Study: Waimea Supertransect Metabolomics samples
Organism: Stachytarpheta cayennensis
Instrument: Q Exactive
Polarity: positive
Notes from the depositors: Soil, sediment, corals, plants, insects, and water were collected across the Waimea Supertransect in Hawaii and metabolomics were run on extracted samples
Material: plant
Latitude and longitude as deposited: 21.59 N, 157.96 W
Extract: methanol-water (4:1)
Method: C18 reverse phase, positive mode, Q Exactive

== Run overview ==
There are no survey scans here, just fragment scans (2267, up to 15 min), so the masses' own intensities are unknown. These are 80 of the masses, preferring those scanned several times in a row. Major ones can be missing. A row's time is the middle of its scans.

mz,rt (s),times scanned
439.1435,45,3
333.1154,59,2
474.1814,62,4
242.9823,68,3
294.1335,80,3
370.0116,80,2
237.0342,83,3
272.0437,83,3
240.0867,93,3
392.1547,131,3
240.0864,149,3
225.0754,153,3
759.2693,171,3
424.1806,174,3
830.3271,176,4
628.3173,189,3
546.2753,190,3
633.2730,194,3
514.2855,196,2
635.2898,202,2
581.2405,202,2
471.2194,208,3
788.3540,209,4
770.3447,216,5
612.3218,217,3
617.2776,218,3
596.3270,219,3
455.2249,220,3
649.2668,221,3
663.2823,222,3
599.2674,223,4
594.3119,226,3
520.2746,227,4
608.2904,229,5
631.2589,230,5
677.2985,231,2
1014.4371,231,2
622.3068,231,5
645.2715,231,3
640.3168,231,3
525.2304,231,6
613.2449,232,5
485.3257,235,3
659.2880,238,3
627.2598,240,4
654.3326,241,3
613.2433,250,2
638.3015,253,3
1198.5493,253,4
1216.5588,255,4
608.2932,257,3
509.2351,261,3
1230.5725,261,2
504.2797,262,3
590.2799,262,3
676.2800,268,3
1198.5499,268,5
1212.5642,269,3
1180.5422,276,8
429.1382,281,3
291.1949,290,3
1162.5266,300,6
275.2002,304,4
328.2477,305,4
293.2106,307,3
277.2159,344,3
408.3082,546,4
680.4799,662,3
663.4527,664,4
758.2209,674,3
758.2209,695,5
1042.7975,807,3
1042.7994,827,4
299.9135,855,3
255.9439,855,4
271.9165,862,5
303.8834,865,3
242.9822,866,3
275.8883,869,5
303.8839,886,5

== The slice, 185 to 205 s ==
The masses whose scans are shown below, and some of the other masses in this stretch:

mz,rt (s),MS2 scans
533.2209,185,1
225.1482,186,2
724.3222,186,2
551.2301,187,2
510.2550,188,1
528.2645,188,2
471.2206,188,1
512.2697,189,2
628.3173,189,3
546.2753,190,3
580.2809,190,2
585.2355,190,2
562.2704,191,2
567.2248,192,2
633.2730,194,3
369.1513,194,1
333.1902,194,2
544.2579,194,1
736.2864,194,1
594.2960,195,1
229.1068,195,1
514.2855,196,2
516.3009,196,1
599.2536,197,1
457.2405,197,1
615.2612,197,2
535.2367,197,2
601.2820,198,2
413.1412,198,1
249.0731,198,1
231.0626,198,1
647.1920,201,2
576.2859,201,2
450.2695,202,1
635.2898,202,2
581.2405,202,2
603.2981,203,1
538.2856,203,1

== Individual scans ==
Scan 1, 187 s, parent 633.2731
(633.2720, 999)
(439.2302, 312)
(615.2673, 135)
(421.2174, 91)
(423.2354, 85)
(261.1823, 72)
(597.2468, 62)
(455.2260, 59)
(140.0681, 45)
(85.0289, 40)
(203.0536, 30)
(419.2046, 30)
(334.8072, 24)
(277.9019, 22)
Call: Best ion formula, uncertain: C27H46NaO15+. This scan alone may not settle the call. Estimated probability 0.64.
Annotated peaks: 633.2720 C27H46NaO15+ precursor; 455.2260 C21H36NaO9+; 439.2302 C21H36NaO8+; 423.2354 C21H36NaO7+; 419.2046 C21H32NaO7+; 261.1823 C15H26NaO2+; 203.0536 C6H12NaO6+; 85.0289 C4H5O2+

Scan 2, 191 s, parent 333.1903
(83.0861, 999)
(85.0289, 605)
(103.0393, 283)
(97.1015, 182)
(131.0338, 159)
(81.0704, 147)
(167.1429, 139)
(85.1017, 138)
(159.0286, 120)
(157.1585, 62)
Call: C16H29O7+; most likely C16H28O7 as [M+H]+. No structure assigned. Estimated probability 0.77.
Annotated peaks: 167.1429 C11H19O+; 159.0286 C6H7O5+; 157.1585 C10H21O+; 131.0338 C5H7O4+; 103.0393 C4H7O3+; 97.1015 C7H13+; 85.1017 C6H13+; 85.0289 C4H5O2+; 83.0861 C6H11+; 81.0704 C6H9+

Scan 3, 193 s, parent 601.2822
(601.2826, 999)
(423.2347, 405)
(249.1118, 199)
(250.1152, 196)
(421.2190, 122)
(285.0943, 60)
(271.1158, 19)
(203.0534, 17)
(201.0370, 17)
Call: C27H46NaO13+; most likely C27H46O13 as [M+Na]+. No structure assigned. Estimated probability 0.99.
Annotated peaks: 601.2826 C27H46NaO13+ precursor; 423.2347 C21H36NaO7+; 421.2190 C21H34NaO7+; 285.0943 C11H18NaO7+; 271.1158 C11H20NaO6+; 249.1118 C14H17O4+; 203.0534 C6H12NaO6+; 201.0370 C6H10NaO6+
Chance of each structure for C27H46O13 [M+Na]+: 0.14 CC(=CCOC1OC(CO)C(O)C(O)C1O)CCC=C(C)C(O)CC=C(C)COC1OC(CO)C(O)C(O)C1O (in silico); 0.86 not listed

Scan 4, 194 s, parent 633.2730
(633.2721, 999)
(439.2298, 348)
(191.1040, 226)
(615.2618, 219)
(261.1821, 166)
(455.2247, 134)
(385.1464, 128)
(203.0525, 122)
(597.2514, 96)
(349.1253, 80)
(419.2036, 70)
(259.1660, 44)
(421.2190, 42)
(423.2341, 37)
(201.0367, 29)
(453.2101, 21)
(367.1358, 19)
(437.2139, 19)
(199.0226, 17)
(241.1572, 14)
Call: C27H46NaO15+; most likely C27H46O15 as [M+Na]+. No structure assigned. This scan alone may not settle the call. Estimated probability 0.83.
Annotated peaks: 633.2721 C27H46NaO15+ precursor; 615.2618 C27H44NaO14+ (loss of H2O); 455.2247 C21H36NaO9+; 453.2101 C21H34NaO9+; 439.2298 C21H36NaO8+; 437.2139 C21H34NaO8+; 421.2190 C21H34NaO7+; 419.2036 C21H32NaO7+; 385.1464 C16H26NaO9+; 367.1358 C16H24NaO8+; 349.1253 C16H22NaO7+; 261.1821 C15H26NaO2+; 241.1572 C15H22NaO+; 203.0525 C6H12NaO6+; 201.0367 C6H10NaO6+; 191.1040 C10H16NaO2+

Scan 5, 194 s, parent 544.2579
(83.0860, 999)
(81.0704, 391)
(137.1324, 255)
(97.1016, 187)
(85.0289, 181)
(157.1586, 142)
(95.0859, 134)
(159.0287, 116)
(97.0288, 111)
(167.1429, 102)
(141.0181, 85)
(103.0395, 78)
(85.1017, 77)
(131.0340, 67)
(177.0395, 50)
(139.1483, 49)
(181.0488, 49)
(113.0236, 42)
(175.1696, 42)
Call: Best ion formula, uncertain: C22H42NO14+. This ion alone may not settle the call. Estimated probability 0.62.
Annotated peaks: 181.0488 C9H9O4+; 177.0395 C6H9O6+; 175.1696 C10H23O2+; 167.1429 C11H19O+; 159.0287 C6H7O5+; 157.1586 C10H21O+; 141.0181 C6H5O4+; 139.1483 C10H19+; 137.1324 C10H17+; 131.0340 C5H7O4+; 113.0236 C5H5O3+; 103.0395 C4H7O3+; 97.1016 C7H13+; 97.0288 C5H5O2+; 95.0859 C7H11+; 85.1017 C6H13+; 85.0289 C4H5O2+; 83.0860 C6H11+; 81.0704 C6H9+

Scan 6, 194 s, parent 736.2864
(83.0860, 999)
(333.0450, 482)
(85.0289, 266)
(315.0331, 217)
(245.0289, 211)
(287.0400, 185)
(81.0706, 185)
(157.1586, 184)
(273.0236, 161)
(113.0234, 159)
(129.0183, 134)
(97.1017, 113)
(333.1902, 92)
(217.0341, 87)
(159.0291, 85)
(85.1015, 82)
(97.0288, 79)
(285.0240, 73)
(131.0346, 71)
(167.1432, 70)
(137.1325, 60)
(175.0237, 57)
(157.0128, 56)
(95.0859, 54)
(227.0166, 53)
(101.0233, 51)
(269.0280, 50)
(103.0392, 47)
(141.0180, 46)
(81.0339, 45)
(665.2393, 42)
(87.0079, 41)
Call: By mass alone: 167.1432 C11H19O+, 159.0291 C6H7O5+, 157.1586 C10H21O+, 137.1325 C10H17+, 129.0183 C5H5O4+, 113.0234 C5H5O3+, 101.0233 C4H5O3+, 97.1017 C7H13+, 97.0288 C5H5O2+, 95.0859 C7H11+, 85.1015 C6H13+, 85.0289 C4H5O2+, 83.0860 C6H11+.

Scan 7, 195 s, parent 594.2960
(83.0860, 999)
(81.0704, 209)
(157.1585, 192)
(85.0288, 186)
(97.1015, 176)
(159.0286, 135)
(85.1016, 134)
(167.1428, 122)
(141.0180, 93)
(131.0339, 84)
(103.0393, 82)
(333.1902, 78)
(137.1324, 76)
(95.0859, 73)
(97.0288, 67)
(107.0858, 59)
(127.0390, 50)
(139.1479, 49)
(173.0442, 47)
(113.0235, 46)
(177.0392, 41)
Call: Best ion formula, uncertain: C23H48NO16+. This ion alone may not settle the call. Estimated probability 0.75.
Annotated peaks: 177.0392 C6H9O6+; 173.0442 C7H9O5+; 167.1428 C11H19O+; 159.0286 C6H7O5+; 157.1585 C10H21O+; 141.0180 C6H5O4+; 139.1479 C10H19+; 137.1324 C10H17+; 131.0339 C5H7O4+; 127.0390 C6H7O3+; 113.0235 C5H5O3+; 107.0858 C8H11+; 103.0393 C4H7O3+; 97.1015 C7H13+; 97.0288 C5H5O2+; 95.0859 C7H11+; 85.1016 C6H13+; 85.0288 C4H5O2+; 83.0860 C6H11+; 81.0704 C6H9+

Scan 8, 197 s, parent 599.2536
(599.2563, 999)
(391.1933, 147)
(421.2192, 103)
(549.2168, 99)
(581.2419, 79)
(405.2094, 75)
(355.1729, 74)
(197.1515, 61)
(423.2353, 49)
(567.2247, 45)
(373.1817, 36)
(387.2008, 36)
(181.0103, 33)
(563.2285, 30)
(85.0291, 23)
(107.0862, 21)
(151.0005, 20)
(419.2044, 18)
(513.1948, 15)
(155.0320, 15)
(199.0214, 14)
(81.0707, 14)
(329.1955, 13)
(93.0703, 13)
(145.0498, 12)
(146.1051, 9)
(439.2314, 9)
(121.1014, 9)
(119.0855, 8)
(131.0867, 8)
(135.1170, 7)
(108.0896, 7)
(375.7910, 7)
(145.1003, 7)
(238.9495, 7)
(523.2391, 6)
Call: By mass alone: 145.0498 C6H9O4+, 121.1014 C9H13+, 119.0855 C9H11+, 93.0703 C7H9+.

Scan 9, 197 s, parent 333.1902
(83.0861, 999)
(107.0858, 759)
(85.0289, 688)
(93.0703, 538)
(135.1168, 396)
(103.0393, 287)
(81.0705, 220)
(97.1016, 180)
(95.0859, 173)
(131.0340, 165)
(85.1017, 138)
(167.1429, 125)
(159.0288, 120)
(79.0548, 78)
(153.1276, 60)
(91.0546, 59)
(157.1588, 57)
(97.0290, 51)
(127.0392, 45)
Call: C16H29O7+; most likely C16H28O7 as [M+H]+. No structure assigned. Estimated probability 0.75.
Annotated peaks: 167.1429 C11H19O+; 159.0288 C6H7O5+; 157.1588 C10H21O+; 153.1276 C10H17O+; 135.1168 C10H15+; 131.0340 C5H7O4+; 127.0392 C6H7O3+; 107.0858 C8H11+; 103.0393 C4H7O3+; 97.1016 C7H13+; 97.0290 C5H5O2+; 95.0859 C7H11+; 93.0703 C7H9+; 91.0546 C7H7+; 85.1017 C6H13+; 85.0289 C4H5O2+; 83.0861 C6H11+; 81.0705 C6H9+; 79.0548 C6H7+

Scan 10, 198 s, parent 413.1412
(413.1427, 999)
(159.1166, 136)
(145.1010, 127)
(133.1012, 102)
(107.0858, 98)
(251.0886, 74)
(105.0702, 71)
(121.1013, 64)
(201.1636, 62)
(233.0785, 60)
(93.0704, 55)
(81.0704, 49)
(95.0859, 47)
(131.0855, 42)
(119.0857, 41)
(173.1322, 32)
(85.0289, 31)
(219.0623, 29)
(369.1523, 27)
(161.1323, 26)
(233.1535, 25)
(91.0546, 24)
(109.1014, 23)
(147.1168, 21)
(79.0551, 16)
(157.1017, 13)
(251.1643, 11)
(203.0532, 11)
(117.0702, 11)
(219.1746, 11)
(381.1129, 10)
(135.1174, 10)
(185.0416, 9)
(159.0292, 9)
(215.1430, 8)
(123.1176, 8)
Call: C17H26NaO10+; most likely C17H26O10 as [M+Na]+. No structure assigned. This ion alone may not settle the call. Estimated probability 0.85.
Annotated peaks: 413.1427 C17H26NaO10+ precursor; 369.1523 C16H26NaO8+ (loss of CO2); 251.1643 C15H23O3+; 251.0886 C11H16NaO5+; 233.1535 C15H21O2+; 233.0785 C11H14NaO4+; 219.0623 C10H12NaO4+; 215.1430 C15H19O+; 203.0532 C6H12NaO6+; 185.0416 C6H10NaO5+; 173.1322 C13H17+; 161.1323 C12H17+; 159.1166 C12H15+; 159.0292 C6H7O5+; 157.1017 C12H13+; 147.1168 C11H15+; 145.1010 C11H13+; 135.1174 C10H15+; 133.1012 C10H13+; 131.0855 C10H11+; 123.1176 C9H15+; 121.1013 C9H13+; 119.0857 C9H11+; 117.0702 C9H9+; 109.1014 C8H13+; 107.0858 C8H11+; 105.0702 C8H9+; 95.0859 C7H11+; 93.0704 C7H9+; 91.0546 C7H7+; 85.0289 C4H5O2+; 81.0704 C6H9+; 79.0551 C6H7+

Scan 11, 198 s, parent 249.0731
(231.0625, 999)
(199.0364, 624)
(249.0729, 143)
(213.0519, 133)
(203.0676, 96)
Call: [M+Na]+ of C11H14O5; best candidate, uncertain: Genipin, COC(=O)C1=COC(O)C2C(CO)=CCC12. Estimated probability 0.58.
Annotated peaks: 249.0729 C11H14NaO5+ precursor; 231.0625 C11H12NaO4+ (loss of H2O); 203.0676 C10H12NaO3+ (loss of CH2O2)
Chance of each structure for C11H14O5 [M+Na]+: 0.58 Genipin, COC(=O)C1=COC(O)C2C(CO)=CCC12; 0.07 COC(=O)C1=C2CCC(C)=C2C(O)OC1O; 0.35 not listed

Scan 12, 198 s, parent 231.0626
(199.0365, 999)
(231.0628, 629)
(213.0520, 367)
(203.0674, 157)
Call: Best ion formula, uncertain: C11H12NaO4+. Estimated probability 0.67.
Annotated peaks: 231.0628 C11H12NaO4+ precursor; 213.0520 C11H10NaO3+ (loss of H2O); 203.0674 C10H12NaO3+ (loss of CO); 199.0365 C10H8NaO3+ (loss of CH4O)

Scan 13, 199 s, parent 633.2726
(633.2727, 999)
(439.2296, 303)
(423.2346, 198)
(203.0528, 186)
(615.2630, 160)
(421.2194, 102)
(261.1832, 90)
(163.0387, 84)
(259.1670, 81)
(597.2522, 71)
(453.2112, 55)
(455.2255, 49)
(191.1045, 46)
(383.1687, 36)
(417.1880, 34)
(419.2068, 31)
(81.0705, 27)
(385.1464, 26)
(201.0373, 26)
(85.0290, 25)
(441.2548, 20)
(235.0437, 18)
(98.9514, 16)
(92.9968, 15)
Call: C27H46NaO15+; most likely C27H46O15 as [M+Na]+. No structure assigned. This scan alone may not settle the call. Estimated probability 0.89.
Annotated peaks: 633.2727 C27H46NaO15+ precursor; 615.2630 C27H44NaO14+ (loss of H2O); 455.2255 C21H36NaO9+; 453.2112 C21H34NaO9+; 439.2296 C21H36NaO8+; 423.2346 C21H36NaO7+; 421.2194 C21H34NaO7+; 385.1464 C16H26NaO9+; 383.1687 C17H28NaO8+; 261.1832 C15H26NaO2+; 259.1670 C15H24NaO2+; 203.0528 C6H12NaO6+; 201.0373 C6H10NaO6+; 191.1045 C10H16NaO2+; 163.0387 C9H7O3+; 85.0290 C4H5O2+; 81.0705 C6H9+

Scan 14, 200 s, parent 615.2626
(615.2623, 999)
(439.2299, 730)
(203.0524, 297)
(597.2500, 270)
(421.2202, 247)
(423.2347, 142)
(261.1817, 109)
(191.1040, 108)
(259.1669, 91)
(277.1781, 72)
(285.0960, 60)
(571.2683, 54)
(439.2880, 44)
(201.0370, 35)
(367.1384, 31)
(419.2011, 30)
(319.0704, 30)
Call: C27H44NaO14+; most likely C27H44O14 as [M+Na]+. No structure assigned. Estimated probability 0.97.
Annotated peaks: 615.2623 C27H44NaO14+ precursor; 439.2299 C21H36NaO8+; 423.2347 C21H36NaO7+; 421.2202 C21H34NaO7+; 367.1384 C18H23O8+; 277.1781 C15H26NaO3+; 259.1669 C15H24NaO2+; 203.0524 C6H12NaO6+; 201.0370 C6H10NaO6+; 191.1040 C10H16NaO2+

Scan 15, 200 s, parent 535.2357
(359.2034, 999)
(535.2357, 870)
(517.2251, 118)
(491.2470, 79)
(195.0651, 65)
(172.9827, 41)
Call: C22H40NaO13+; most likely C22H40O13 as [M+Na]+. No structure assigned. This ion alone may not settle the call. Estimated probability 0.87.
Annotated peaks: 535.2357 C22H40NaO13+ precursor; 517.2251 C22H38NaO12+ (loss of H2O); 491.2470 C21H40NaO11+ (loss of CO2); 359.2034 C16H32NaO7+; 195.0651 C10H11O4+

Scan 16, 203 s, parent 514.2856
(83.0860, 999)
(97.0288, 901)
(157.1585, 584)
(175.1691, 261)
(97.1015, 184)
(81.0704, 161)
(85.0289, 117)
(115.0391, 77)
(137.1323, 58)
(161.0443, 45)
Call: C22H44NO12+; most likely C22H40O12 as [M+NH4]+. No structure assigned. Estimated probability 0.99.
Annotated peaks: 175.1691 C10H23O2+; 161.0443 C6H9O5+; 157.1585 C10H21O+; 137.1323 C10H17+; 115.0391 C5H7O3+; 97.1015 C7H13+; 97.0288 C5H5O2+; 85.0289 C4H5O2+; 83.0860 C6H11+; 81.0704 C6H9+

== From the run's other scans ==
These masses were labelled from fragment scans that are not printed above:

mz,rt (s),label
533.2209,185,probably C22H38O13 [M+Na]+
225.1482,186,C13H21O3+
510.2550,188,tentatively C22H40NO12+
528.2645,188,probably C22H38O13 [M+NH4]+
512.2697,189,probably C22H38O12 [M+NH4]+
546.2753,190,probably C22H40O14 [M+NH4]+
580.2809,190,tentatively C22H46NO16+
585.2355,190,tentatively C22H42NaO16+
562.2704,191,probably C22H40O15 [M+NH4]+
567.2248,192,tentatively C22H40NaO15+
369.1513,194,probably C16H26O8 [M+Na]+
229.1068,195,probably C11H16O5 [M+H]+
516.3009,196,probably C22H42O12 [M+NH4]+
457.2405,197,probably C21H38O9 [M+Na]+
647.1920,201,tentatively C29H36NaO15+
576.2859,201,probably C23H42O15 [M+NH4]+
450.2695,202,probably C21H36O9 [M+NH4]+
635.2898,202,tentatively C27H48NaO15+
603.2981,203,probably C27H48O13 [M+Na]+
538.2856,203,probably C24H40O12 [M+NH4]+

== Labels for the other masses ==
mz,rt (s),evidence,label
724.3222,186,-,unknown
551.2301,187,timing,probably [M+Na]+ of the molecule that gives 546.2753 (C22H40O14)
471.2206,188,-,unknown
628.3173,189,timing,probably [M+NH4]+ of the molecule that gives 633.2730 (C27H46O15)
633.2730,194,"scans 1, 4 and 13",probably C27H46O15 [M+Na]+
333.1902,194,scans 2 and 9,probably C16H28O7 [M+H]+
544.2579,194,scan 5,tentatively C22H42NO14+
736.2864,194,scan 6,unknown
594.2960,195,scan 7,tentatively C23H48NO16+
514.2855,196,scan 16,probably C22H40O12 [M+NH4]+
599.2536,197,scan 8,unknown
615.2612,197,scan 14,probably C27H44O14 [M+Na]+
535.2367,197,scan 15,probably C22H40O13 [M+Na]+
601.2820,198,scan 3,probably C27H46O13 [M+Na]+
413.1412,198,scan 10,probably C17H26O10 [M+Na]+
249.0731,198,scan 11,"tentatively Genipin, C11H14O5 [M+Na]+"
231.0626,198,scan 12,tentatively C11H12NaO4+
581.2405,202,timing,probably [M+Na]+ of the molecule that gives 576.2859 (C23H42O15)

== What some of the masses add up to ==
- At 190 s, 2 masses probably come from one molecule, C22H40O14: 546.2753 [M+NH4]+ and 551.2301 [M+Na]+.
- At 194 s, 2 masses probably come from one molecule, C27H46O15: 633.2730 [M+Na]+ and 628.3173 [M+NH4]+.
- At 201 s, 2 masses probably come from one molecule, C23H42O15: 576.2859 [M+NH4]+ and 581.2405 [M+Na]+.